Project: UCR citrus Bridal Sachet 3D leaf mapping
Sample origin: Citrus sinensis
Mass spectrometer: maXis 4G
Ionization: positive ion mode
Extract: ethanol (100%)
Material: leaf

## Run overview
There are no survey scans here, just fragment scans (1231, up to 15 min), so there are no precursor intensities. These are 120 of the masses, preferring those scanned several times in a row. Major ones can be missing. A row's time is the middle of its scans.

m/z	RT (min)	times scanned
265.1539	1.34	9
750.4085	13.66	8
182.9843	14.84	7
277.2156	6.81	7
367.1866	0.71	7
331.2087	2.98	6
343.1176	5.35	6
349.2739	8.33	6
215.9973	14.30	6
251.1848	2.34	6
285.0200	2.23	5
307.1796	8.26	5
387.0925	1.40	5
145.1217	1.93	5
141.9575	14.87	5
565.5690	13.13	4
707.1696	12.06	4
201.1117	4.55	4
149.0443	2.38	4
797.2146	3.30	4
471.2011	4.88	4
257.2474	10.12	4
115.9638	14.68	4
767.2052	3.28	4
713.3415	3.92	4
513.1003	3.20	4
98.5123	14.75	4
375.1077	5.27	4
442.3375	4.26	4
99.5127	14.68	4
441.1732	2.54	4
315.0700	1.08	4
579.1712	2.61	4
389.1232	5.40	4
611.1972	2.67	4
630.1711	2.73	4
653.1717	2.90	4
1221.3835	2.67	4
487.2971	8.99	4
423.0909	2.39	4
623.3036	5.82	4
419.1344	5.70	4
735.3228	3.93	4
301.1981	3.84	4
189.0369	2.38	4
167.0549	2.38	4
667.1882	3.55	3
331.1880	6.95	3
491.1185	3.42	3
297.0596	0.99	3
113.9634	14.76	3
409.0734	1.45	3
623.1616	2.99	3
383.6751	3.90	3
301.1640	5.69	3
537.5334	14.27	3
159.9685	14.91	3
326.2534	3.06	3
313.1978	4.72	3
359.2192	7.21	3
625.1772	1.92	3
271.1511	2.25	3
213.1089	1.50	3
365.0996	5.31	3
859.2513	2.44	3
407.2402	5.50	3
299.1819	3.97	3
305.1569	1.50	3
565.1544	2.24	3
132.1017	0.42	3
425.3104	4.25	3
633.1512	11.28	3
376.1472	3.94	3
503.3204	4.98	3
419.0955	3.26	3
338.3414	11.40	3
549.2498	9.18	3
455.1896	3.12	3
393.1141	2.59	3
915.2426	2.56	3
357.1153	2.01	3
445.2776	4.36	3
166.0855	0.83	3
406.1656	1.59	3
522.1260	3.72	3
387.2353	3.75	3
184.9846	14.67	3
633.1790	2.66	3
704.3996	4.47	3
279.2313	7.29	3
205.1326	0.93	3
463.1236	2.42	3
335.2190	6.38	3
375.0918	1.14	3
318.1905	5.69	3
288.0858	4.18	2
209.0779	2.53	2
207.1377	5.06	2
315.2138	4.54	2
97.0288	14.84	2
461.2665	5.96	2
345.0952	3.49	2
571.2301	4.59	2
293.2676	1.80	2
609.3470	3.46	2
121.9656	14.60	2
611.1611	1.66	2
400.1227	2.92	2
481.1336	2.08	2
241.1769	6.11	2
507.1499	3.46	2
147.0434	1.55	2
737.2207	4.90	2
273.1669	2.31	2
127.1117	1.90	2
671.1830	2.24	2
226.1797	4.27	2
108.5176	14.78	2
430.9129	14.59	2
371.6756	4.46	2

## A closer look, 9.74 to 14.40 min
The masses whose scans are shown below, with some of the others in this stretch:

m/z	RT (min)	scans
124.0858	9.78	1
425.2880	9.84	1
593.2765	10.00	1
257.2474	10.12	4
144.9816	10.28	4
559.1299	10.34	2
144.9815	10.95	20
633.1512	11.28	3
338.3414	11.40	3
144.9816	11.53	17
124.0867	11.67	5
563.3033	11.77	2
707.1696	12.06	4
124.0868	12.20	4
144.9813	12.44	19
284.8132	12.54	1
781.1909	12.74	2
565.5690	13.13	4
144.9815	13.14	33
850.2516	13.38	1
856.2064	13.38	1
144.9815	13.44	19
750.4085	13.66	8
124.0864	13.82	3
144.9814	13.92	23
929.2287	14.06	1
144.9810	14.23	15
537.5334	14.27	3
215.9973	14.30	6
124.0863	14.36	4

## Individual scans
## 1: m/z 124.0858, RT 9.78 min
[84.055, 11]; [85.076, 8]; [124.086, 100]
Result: Tentative composition C6H10N3+.
Peak formulas, by exact mass: 84.055: C3H6N3+ | 85.076: C4H9N2+ | 124.086: precursor

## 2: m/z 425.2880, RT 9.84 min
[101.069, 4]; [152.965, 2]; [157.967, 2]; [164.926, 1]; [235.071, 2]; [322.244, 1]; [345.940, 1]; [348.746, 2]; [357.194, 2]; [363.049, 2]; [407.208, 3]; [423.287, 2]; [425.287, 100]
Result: The ion is C22H42NaO6+. This ion alone may not settle the call.

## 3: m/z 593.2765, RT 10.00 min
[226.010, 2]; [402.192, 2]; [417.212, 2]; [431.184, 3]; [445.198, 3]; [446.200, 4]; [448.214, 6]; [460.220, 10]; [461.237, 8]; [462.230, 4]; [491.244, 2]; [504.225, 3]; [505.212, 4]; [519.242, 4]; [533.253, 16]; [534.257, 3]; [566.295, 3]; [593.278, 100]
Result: Tentative composition C35H37N4O5+.
Peak formulas, by exact mass: 460.220: C27H30N3O4+ | 461.237: C28H33N2O4+ | 491.244: C31H31N4O2+ | 504.225: C32H30N3O3+ | 505.212: C32H29N2O4+ | 519.242: C32H31N4O3+ | 533.253: C33H33N4O3+ | 593.278: precursor

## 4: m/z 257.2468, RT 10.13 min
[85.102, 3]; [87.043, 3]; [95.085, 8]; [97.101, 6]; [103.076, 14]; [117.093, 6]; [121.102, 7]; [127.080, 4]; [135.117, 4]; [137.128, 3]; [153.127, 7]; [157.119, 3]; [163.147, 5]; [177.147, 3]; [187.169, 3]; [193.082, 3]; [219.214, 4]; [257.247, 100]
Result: Likely formula C16H32O2 ([M+H]+, ion C16H33O2+).

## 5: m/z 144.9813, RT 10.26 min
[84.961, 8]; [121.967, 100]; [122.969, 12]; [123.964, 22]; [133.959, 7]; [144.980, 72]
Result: Tentative composition C2H7ClO3P+. This scan alone may not settle the call. Some main peaks are unassigned, so the spectrum may be mixed.

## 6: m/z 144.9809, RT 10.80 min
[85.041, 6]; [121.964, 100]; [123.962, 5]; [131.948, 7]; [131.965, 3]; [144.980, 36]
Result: Tentative composition C2H7ClO3P+. This scan alone may not settle the call. Some main peaks are unassigned, so the spectrum may be mixed.

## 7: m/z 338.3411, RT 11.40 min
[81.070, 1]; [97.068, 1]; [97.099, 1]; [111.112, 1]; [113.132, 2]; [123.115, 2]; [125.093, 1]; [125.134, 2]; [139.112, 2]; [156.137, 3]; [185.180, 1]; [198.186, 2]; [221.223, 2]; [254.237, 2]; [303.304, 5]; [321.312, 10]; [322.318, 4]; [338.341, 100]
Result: A weak lead: FA 22:1 amide, C22H43NO, [M+H]+.
Peak formulas, by exact mass: 81.070: C6H9+ | 97.099: C7H13+ | 113.132: C8H17+ | 123.115: C9H15+ | 139.112: C9H15O+ | 156.137: C9H18NO+ | 198.186: C12H24NO+ | 303.304: C22H39+ | 321.312: C22H41O+ | 338.341: precursor

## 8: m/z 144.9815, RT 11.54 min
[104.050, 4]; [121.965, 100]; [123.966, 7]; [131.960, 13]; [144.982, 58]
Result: Reads as inorganic or metal-containing ion.

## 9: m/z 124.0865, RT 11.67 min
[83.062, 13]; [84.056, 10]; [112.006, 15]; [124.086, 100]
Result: The ion is C6H10N3+.

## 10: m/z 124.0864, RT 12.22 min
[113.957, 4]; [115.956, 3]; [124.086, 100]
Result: The ion is C6H10N3+. This scan alone may not settle the call.

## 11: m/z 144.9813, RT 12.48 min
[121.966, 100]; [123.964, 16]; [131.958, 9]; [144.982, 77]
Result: Reads as inorganic or metal-containing ion.

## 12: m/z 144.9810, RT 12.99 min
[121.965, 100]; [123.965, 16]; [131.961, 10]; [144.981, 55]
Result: Reads as inorganic or metal-containing ion.

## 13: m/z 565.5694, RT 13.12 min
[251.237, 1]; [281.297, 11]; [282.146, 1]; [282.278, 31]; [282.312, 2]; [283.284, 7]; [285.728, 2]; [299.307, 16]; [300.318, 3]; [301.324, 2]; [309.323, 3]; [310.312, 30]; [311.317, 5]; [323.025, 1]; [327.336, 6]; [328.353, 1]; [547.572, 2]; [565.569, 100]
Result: [M+H]+ of C36H72N2O2; a weak lead is N-[2-(hexadecanoylamino)ethyl]octadecanamide, CCCCCCCCCCCCCCCCCC(=O)NCCNC(=O)CCCCCCCCCCCCCCC or something close to it. This scan alone may not settle the call.
Peak formulas, by exact mass: 282.278: C18H36NO+ | 282.312: C19H40N+ | 299.307: C18H39N2O+ | 309.323: C20H41N2+ | 310.312: C20H40NO+ | 327.336: C20H43N2O+ | 565.569: precursor

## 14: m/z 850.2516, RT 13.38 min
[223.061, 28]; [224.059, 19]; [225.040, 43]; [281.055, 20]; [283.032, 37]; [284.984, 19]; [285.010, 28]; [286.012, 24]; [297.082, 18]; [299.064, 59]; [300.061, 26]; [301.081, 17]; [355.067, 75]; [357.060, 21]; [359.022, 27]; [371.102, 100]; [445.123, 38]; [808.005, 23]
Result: Reads as siloxane background ion. This scan alone may not settle the call.

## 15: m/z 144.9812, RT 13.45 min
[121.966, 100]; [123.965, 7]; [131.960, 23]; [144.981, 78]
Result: Reads as inorganic or metal-containing ion.

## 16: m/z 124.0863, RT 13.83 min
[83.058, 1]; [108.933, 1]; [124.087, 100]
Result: The ion is C6H10N3+. This scan alone may not settle the call.

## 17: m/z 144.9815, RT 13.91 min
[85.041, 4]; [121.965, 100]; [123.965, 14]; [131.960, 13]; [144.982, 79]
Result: Reads as inorganic or metal-containing ion.

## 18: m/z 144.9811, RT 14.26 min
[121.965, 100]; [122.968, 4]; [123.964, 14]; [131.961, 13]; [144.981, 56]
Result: Reads as inorganic or metal-containing ion.

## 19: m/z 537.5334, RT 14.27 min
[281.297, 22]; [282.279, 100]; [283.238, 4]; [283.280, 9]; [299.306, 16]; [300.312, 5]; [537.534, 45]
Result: [M+H]+ of C34H68N2O2; a weak lead is N-[2-(hexadecanoylamino)ethyl]hexadecanamide, CCCCCCCCCCCCCCCC(=O)NCCNC(=O)CCCCCCCCCCCCCCC or something close to it.
Peak formulas, by exact mass: 281.297: C18H37N2+ | 282.279: C18H36NO+ | 283.238: C16H31N2O2+ | 299.306: C18H39N2O+ | 537.534: precursor

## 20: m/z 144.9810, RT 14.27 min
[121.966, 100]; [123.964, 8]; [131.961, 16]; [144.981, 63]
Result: Reads as inorganic or metal-containing ion.

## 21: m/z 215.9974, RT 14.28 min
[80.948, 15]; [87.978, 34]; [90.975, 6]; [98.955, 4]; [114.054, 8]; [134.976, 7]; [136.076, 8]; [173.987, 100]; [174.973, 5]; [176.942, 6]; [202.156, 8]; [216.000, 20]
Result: Reads as inorganic or metal-containing ion. This scan alone may not settle the call.

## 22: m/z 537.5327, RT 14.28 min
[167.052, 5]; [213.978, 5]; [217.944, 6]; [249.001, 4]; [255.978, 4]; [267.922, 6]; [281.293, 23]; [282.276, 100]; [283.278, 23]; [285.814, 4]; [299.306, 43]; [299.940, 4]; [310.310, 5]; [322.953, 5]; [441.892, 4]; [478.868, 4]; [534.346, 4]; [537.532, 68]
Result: [M+H]+ of C34H68N2O2; a weak lead is N-[2-(hexadecanoylamino)ethyl]hexadecanamide, CCCCCCCCCCCCCCCC(=O)NCCNC(=O)CCCCCCCCCCCCCCC or something close to it. Class: Fatty Acyls. This scan alone may not settle the call.
Peak formulas, by exact mass: 281.293: C18H37N2+ | 282.276: C18H36NO+ | 299.306: C18H39N2O+ | 310.310: C20H40NO+ | 537.532: precursor

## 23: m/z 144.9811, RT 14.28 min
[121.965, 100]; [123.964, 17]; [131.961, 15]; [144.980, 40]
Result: Reads as inorganic or metal-containing ion.

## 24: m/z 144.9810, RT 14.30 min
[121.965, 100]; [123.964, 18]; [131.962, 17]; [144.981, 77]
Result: Reads as inorganic or metal-containing ion.

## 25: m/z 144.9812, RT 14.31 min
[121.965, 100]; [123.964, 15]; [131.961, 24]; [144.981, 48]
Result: Reads as inorganic or metal-containing ion.

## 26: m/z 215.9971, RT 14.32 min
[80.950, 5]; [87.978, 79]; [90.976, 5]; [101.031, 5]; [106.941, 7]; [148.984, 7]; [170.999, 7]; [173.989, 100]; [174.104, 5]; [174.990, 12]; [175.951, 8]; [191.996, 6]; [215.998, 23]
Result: Reads as inorganic or metal-containing ion. This scan alone may not settle the call.

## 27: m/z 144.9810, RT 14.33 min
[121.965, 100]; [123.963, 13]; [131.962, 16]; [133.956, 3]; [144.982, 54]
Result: Reads as inorganic or metal-containing ion.

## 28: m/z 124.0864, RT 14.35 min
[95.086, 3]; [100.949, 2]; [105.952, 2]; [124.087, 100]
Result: Tentative composition C6H10N3+. This scan alone may not settle the call.

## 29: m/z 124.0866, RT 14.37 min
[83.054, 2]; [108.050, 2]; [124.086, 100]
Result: The ion is C6H10N3+. This scan alone may not settle the call.

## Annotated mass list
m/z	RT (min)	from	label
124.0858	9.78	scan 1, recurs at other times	tentatively C6H10N3+ (perhaps background, or a peak's tail)
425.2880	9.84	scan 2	probably C22H42NaO6+
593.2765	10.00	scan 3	tentatively C35H37N4O5+
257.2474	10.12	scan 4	probably C16H32O2 [M+H]+
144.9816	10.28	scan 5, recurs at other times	tentatively C2H7ClO3P+ (the spectrum may be mixed) (perhaps background, or a peak's tail)
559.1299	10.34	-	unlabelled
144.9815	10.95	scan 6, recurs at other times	tentatively C2H7ClO3P+ (the spectrum may be mixed) (perhaps background, or a peak's tail)
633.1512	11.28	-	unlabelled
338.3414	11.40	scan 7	tentatively FA 22:1 amide, C22H43NO [M+H]+, usually a lab contaminant
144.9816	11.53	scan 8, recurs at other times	probably an inorganic or metal-containing ion (perhaps background, or a peak's tail)
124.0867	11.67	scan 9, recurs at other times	probably C6H10N3+ (perhaps background, or a peak's tail)
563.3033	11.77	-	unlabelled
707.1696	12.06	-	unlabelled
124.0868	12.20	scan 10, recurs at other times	probably C6H10N3+ (perhaps background, or a peak's tail)
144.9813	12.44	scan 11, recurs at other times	probably an inorganic or metal-containing ion (perhaps background, or a peak's tail)
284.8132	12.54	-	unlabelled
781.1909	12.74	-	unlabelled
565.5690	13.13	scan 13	tentatively N-[2-(hexadecanoylamino)ethyl]octadecanamide or an isomer, C36H72N2O2 [M+H]+, usually a lab contaminant
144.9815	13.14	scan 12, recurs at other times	probably an inorganic or metal-containing ion (perhaps background, or a peak's tail)
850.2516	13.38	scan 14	probably a siloxane background ion
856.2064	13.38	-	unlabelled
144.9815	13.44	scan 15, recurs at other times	probably an inorganic or metal-containing ion (perhaps background, or a peak's tail)
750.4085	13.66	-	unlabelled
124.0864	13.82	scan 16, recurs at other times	probably C6H10N3+ (perhaps background, or a peak's tail)
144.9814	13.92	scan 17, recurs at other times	probably an inorganic or metal-containing ion (perhaps background, or a peak's tail)
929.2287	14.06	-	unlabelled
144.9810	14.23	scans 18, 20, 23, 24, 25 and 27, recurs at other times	probably an inorganic or metal-containing ion (perhaps background, or a peak's tail)
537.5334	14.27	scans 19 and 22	tentatively N-[2-(hexadecanoylamino)ethyl]hexadecanamide or an isomer, C34H68N2O2 [M+H]+, usually a lab contaminant
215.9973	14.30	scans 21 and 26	probably an inorganic or metal-containing ion
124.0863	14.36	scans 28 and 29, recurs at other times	tentatively C6H10N3+ (perhaps background, or a peak's tail)